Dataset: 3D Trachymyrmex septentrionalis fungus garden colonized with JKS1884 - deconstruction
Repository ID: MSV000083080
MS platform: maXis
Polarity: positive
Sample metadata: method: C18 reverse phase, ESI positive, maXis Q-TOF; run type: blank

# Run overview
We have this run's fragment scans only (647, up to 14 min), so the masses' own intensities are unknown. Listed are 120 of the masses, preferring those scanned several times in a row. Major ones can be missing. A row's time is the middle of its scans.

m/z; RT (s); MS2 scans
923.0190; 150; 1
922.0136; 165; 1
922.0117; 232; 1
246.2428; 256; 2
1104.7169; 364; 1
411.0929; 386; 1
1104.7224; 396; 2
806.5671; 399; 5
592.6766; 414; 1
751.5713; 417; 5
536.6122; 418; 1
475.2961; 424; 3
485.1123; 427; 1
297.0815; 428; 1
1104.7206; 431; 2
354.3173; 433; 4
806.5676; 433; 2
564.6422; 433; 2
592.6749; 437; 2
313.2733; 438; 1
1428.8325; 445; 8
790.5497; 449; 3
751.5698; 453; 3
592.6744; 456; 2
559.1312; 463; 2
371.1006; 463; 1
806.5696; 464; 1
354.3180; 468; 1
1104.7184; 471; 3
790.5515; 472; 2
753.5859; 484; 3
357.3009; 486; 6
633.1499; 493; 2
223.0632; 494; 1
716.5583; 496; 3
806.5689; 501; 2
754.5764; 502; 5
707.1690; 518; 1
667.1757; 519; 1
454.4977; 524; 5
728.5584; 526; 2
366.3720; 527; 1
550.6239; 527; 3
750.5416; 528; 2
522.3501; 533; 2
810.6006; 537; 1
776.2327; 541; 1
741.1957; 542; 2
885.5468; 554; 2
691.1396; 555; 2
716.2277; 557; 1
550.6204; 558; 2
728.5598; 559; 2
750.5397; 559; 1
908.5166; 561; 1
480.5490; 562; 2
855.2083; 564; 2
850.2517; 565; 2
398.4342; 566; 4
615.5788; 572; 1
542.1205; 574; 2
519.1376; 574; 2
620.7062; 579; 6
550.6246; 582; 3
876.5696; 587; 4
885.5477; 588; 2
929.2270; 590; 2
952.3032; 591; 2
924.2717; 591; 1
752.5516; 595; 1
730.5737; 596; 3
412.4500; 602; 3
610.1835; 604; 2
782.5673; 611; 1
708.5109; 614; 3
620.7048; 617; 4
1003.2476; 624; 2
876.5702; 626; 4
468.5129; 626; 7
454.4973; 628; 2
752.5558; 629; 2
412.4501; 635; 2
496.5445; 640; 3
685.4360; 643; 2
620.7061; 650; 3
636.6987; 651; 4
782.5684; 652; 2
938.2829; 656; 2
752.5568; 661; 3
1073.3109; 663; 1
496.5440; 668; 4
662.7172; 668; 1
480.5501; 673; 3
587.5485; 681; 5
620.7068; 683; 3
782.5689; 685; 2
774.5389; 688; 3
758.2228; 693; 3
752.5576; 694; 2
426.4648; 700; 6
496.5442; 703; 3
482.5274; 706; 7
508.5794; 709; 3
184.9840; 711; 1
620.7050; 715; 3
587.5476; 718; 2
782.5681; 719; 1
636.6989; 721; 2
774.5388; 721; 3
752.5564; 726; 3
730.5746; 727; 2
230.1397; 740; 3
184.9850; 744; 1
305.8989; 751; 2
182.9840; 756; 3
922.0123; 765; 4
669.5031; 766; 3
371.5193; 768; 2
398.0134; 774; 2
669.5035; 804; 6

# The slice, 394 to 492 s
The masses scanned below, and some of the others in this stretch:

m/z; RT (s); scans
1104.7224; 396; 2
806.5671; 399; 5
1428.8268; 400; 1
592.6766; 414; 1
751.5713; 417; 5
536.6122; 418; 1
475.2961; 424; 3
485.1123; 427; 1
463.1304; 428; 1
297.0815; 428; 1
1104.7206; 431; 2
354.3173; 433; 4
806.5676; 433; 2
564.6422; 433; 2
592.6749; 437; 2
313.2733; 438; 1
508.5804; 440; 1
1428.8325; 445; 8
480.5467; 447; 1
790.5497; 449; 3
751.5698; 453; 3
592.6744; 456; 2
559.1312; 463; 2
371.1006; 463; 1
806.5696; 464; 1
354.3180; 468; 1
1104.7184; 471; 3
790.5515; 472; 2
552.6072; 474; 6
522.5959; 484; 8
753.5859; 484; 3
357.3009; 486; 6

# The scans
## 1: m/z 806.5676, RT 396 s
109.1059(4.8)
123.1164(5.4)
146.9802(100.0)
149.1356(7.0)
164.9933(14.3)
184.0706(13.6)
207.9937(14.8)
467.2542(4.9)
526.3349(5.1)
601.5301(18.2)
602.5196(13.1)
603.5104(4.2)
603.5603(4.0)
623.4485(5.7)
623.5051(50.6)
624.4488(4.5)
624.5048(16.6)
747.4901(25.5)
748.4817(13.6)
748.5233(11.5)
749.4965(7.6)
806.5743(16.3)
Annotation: Ion formula probably C44H82NNaO8P+. Likely class: Glycerophospholipids.
Fragment ions:
- 123.1164 C9H15+
- 164.9933 C2H7NaO5P+
- 748.5233 C41H76NNaO7P+ loss of C3H6O
- 806.5743 C44H82NNaO8P+ precursor

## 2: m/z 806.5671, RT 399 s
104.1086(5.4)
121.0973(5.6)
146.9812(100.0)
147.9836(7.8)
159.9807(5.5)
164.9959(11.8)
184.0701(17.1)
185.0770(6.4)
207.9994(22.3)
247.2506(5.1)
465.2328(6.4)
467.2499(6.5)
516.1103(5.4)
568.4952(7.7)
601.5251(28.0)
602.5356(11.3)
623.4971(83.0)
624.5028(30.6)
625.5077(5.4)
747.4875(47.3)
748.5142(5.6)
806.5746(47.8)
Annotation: Ion formula probably C44H82NNaO8P+. Likely class: Glycerophospholipids.
Fragment ions:
- 146.9812 C2H5NaO4P+
- 159.9807 C4H3NO4P+
- 207.9994 C3H8NNaO6P+
- 601.5251 C42H67NO+•
- 806.5746 C44H82NNaO8P+ precursor

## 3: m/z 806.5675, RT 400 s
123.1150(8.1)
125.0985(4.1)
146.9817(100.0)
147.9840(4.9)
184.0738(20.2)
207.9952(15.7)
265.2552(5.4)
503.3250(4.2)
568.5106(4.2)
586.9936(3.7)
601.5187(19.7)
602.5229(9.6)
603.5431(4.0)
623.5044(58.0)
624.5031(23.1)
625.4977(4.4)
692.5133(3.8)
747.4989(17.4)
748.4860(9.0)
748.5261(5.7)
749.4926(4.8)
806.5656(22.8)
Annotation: Ion formula probably C44H82NNaO8P+. Likely class: Glycerophospholipids.
Fragment ions:
- 146.9817 C2H5NaO4P+
- 503.3250 C28H49NaO4P+
- 747.4989 C41H73NaO8P+ loss of C3H9N
- 748.4860 C40H72NNaO8P+ loss of C4H10
- 806.5656 C44H82NNaO8P+ precursor

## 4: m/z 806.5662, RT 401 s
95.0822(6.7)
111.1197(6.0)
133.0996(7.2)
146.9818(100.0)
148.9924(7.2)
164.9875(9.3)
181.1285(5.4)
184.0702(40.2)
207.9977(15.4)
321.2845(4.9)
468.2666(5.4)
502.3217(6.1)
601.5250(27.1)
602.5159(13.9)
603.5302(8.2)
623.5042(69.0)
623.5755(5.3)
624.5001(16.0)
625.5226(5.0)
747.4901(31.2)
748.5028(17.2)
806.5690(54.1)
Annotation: Ion formula probably C44H82NNaO8P+. Likely class: Glycerophospholipids.
Fragment ions:
- 146.9818 C2H5NaO4P+
- 207.9977 C3H8NNaO6P+
- 601.5250 C42H67NO+•
- 625.5226 C41H69O4+
- 748.5028 C41H74NaO8P+•
- 806.5690 C44H82NNaO8P+ precursor

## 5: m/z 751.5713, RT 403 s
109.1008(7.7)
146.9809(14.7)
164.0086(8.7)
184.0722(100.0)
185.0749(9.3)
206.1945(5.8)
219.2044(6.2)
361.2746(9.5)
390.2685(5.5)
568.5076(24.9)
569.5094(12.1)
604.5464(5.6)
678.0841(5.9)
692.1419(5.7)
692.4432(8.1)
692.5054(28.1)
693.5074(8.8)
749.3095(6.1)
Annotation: Ion formula probably C43H80N2O6P+. This scan alone may not settle the call.

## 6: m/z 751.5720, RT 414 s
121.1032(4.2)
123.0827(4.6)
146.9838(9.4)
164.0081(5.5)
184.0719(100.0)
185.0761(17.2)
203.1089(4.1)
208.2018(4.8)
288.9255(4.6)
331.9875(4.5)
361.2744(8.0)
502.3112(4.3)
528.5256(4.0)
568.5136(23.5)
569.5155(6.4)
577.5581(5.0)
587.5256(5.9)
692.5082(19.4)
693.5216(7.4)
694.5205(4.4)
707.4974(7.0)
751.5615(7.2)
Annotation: Ion formula probably C43H80N2O6P+.

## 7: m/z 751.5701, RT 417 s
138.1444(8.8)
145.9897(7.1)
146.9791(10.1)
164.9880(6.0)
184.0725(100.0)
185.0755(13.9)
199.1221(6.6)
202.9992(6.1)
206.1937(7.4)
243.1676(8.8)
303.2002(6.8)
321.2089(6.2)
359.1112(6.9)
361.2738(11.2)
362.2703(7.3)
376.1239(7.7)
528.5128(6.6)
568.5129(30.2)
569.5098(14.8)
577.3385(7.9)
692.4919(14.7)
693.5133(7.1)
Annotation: Ion formula probably C43H80N2O6P+. This scan alone may not settle the call.

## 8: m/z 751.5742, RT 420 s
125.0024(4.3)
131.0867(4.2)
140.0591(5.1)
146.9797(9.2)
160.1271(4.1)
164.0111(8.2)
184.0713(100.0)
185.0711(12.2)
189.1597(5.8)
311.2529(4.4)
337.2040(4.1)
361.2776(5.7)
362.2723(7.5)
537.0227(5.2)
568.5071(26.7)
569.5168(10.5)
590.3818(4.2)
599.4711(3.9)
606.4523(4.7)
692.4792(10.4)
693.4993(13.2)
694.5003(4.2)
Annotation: C43H80N2O6P+; most likely C43H79N2O6P as [M+H]+. No structure assigned.

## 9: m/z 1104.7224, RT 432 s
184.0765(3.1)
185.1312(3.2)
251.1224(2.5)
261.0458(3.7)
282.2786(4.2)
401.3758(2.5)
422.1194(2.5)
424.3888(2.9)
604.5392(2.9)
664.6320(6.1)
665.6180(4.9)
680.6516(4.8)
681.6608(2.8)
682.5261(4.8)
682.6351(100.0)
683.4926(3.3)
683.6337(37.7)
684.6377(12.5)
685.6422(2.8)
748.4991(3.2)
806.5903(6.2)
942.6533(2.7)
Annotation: [M+H]+ of C54H106NO19P; a weak lead is MIPC-D (C24), CCCCCCCCCCCCCCCCCCCCCC(O)C(O)C(=O)NC(COP(=O)(O)OC1C(O)C(O)C(O)C(O)C1OC1OC(CO)C(O)C(O)C1O)C(O)C(O)CCCCCCCCCCCCCC or something close to it.
Chance of each structure for C54H106NO19P [M+H]+:
- 10% MIPC-D (C24), CCCCCCCCCCCCCCCCCCCCCC(O)C(O)C(=O)NC(COP(=O)(O)OC1C(O)C(O)C(O)C(O)C1OC1OC(CO)C(O)C(O)C1O)C(O)C(O)CCCCCCCCCCCCCC
- 90% other
Fragment ions:
- 282.2786 C18H36NO+
- 682.5261 C39H72NO8+
- 682.6351 C42H84NO5+
- 806.5903 C43H85NO10P+

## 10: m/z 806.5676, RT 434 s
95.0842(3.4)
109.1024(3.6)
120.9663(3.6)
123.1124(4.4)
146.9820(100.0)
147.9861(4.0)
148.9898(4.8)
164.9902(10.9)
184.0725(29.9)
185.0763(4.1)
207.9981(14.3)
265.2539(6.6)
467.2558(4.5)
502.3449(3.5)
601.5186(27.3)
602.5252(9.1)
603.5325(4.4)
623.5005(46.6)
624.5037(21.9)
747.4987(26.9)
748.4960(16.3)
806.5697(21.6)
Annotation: Ion formula probably C44H82NNaO8P+.
Fragment ions:
- 146.9820 C2H5NaO4P+
- 207.9981 C3H8NNaO6P+
- 265.2539 C18H33O+
- 747.4987 C41H73NaO8P+ loss of C3H9N
- 806.5697 C44H82NNaO8P+ precursor

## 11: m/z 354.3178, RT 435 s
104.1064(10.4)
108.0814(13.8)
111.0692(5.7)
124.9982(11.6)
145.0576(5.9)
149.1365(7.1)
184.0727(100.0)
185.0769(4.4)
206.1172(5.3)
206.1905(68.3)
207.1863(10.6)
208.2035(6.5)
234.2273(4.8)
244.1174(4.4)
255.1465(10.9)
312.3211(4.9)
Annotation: Low-mass fragments fit 108.0814 C7H10N+, 104.1064 C5H14NO+.

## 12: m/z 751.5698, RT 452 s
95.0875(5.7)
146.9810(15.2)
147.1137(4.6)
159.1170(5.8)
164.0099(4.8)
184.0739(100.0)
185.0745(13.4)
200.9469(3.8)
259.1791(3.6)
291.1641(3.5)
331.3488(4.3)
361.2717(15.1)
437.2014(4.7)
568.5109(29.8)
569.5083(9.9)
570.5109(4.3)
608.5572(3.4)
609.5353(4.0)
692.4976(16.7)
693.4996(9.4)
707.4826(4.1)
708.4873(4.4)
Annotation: Ion formula probably C41H81N2NaO6P+.
Fragment ions:
- 147.1137 C6H15N2O2+
- 159.1170 C12H15+
- 568.5109 C38H66NO2+
- 692.4976 C38H72NNaO6P+ loss of C3H9N

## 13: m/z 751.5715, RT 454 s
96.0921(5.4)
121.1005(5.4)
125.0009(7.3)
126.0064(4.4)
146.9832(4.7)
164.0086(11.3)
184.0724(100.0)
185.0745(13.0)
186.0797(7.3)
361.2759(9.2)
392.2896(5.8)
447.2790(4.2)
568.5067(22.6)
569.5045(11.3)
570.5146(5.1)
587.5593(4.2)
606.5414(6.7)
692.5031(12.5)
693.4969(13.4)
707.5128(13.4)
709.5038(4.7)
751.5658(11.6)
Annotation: Ion formula probably C43H80N2O6P+.

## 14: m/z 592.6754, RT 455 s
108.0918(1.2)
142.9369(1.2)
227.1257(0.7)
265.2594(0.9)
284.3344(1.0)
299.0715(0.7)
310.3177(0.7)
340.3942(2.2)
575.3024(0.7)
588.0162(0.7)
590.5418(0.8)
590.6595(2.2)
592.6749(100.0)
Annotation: Ion formula probably C41H86N+.

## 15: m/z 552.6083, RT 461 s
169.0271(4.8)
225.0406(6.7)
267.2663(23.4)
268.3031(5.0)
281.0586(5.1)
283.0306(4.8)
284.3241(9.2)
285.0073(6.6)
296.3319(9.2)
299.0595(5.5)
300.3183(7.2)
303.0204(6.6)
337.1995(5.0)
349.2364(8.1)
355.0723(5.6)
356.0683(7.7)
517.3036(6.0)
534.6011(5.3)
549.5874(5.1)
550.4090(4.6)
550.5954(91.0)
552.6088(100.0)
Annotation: Ranked ion formulas (unconfirmed): C37H78NO+, score 0.47.

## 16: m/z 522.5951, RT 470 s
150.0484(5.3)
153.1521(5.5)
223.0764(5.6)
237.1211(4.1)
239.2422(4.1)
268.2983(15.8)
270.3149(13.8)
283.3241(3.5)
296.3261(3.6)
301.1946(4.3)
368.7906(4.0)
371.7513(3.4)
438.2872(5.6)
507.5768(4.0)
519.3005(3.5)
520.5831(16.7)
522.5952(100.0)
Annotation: Ion formula probably C36H76N+.

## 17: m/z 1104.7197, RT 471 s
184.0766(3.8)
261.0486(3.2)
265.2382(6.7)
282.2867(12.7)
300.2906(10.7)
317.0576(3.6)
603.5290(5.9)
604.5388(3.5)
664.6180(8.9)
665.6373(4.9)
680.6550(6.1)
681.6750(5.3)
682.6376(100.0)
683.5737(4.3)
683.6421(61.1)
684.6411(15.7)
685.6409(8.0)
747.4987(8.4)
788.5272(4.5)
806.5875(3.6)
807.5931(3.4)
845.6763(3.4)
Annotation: [M+H]+ of C54H106NO19P; a weak lead is MIPC-D (C24), CCCCCCCCCCCCCCCCCCCCCC(O)C(O)C(=O)NC(COP(=O)(O)OC1C(O)C(O)C(O)C(O)C1OC1OC(CO)C(O)C(O)C1O)C(O)C(O)CCCCCCCCCCCCCC or something close to it.
Chance of each structure for C54H106NO19P [M+H]+:
- 10% MIPC-D (C24), CCCCCCCCCCCCCCCCCCCCCC(O)C(O)C(=O)NC(COP(=O)(O)OC1C(O)C(O)C(O)C(O)C1OC1OC(CO)C(O)C(O)C1O)C(O)C(O)CCCCCCCCCCCCCC
- 90% other
Fragment ions:
- 300.2906 C18H38NO2+
- 680.6550 C43H86NO4+
- 681.6750 C44H89O4+
- 682.6376 C42H84NO5+
- 683.5737 C41H80O5P+
- 788.5272 C38H79NO13P+

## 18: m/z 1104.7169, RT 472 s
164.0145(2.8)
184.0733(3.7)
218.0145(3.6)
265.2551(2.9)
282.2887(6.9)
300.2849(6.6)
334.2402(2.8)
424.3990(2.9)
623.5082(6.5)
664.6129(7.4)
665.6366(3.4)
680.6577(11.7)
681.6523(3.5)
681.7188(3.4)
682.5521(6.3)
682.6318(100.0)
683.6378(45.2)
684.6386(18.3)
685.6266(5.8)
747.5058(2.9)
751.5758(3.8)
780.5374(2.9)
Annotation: [M+H]+ of C54H106NO19P; a weak lead is MIPC-D (C24), CCCCCCCCCCCCCCCCCCCCCC(O)C(O)C(=O)NC(COP(=O)(O)OC1C(O)C(O)C(O)C(O)C1OC1OC(CO)C(O)C(O)C1O)C(O)C(O)CCCCCCCCCCCCCC or something close to it.
Chance of each structure for C54H106NO19P [M+H]+:
- 10% MIPC-D (C24), CCCCCCCCCCCCCCCCCCCCCC(O)C(O)C(=O)NC(COP(=O)(O)OC1C(O)C(O)C(O)C(O)C1OC1OC(CO)C(O)C(O)C1O)C(O)C(O)CCCCCCCCCCCCCC
- 90% other
Fragment ions:
- 623.5082 C34H71O9+
- 680.6577 C43H86NO4+
- 682.6318 C42H84NO5+
- 685.6266 C42H86O4P+

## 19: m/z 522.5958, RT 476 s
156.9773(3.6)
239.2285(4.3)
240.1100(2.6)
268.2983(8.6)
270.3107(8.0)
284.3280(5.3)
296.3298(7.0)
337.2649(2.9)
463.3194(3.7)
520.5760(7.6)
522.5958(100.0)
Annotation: Ion formula probably C36H76N+.

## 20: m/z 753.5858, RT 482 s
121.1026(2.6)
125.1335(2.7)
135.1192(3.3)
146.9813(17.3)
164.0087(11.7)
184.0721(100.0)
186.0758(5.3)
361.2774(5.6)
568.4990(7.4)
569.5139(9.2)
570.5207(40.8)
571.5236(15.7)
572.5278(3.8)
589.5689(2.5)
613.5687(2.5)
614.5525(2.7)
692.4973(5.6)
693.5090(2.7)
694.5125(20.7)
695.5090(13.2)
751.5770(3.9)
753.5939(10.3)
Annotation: Ion formula probably C41H83N2NaO6P+.
Fragment ions:
- 164.0087 C2H8NNaO4P+
- 570.5207 C36H69NNaO2+ loss of C5H14NO4P
- 694.5125 C38H74NNaO6P+ loss of C3H9N
- 695.5090 C37H73N2NaO6P+ loss of C4H10
- 753.5939 C41H83N2NaO6P+ precursor

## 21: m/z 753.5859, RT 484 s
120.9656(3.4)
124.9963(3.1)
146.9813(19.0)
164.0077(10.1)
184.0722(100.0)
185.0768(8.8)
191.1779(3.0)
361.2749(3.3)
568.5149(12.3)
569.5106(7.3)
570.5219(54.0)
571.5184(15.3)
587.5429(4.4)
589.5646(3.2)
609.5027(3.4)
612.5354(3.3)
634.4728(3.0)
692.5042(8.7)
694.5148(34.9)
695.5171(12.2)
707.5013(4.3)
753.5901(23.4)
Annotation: Ion formula probably C41H83N2NaO6P+. Likely class: Sphingolipids.
Fragment ions:
- 164.0077 C2H8NNaO4P+
- 570.5219 C36H69NNaO2+ loss of C5H14NO4P
- 571.5184 C35H68N2NaO2+ loss of C6H15O4P
- 694.5148 C38H74NNaO6P+ loss of C3H9N
- 753.5901 C41H83N2NaO6P+ precursor

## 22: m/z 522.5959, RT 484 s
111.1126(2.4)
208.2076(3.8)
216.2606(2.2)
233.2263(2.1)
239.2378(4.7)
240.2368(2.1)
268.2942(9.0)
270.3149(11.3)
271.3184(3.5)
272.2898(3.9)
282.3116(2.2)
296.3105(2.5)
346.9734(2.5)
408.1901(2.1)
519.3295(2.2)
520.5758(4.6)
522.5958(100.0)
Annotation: The ion is C36H76N+.

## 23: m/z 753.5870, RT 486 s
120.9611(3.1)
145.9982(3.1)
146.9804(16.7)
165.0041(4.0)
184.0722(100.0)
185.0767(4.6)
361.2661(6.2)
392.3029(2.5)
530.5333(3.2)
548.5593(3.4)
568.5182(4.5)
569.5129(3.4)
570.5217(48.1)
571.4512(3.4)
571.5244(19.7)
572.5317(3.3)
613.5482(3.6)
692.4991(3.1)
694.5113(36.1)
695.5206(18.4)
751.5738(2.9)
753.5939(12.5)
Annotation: Ion formula probably C41H83N2NaO6P+.

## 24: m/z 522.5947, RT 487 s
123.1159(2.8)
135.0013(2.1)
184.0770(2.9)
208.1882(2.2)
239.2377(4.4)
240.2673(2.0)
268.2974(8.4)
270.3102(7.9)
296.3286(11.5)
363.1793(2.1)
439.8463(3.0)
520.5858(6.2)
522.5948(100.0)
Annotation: Ion formula probably C36H76N+. This scan alone may not settle the call.

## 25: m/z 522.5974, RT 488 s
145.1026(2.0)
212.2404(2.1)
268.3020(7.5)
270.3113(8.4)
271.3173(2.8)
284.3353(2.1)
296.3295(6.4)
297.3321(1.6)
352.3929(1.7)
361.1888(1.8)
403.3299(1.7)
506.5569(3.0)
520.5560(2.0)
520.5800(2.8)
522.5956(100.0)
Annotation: Ion formula probably C36H76N+.

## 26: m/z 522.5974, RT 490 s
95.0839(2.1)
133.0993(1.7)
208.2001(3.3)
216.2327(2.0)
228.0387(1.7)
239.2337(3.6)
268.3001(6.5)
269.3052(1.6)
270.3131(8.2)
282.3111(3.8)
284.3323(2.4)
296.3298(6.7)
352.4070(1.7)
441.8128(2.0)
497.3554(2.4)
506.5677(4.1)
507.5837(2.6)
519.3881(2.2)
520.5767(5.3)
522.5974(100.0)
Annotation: Ion formula probably C36H76N+.

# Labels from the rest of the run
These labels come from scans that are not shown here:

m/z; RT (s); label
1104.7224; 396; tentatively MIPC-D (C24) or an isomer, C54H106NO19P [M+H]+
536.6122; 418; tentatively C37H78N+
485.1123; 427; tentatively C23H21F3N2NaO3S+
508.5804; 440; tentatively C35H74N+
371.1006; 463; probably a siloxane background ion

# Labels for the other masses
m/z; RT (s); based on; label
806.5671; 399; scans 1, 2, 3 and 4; tentatively C44H82NNaO8P+
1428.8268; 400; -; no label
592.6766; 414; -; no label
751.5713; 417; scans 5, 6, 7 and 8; probably C43H79N2O6P [M+H]+
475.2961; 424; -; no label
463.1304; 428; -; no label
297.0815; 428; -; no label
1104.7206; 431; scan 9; tentatively MIPC-D (C24) or an isomer, C54H106NO19P [M+H]+
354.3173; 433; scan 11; no label
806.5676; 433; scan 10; tentatively C44H82NNaO8P+
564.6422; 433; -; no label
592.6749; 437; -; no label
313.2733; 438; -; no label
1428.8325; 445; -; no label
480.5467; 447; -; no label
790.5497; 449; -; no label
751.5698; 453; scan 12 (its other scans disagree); tentatively C41H81N2NaO6P+
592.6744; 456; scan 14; tentatively C41H86N+
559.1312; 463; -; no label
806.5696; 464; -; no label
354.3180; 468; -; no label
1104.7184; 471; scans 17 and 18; tentatively MIPC-D (C24) or an isomer, C54H106NO19P [M+H]+
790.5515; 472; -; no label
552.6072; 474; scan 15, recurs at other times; no label (perhaps background, or a peak's tail)
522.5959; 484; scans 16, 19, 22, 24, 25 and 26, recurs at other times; tentatively C36H76N+ (perhaps background, or a peak's tail)
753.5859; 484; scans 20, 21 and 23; tentatively C41H83N2NaO6P+
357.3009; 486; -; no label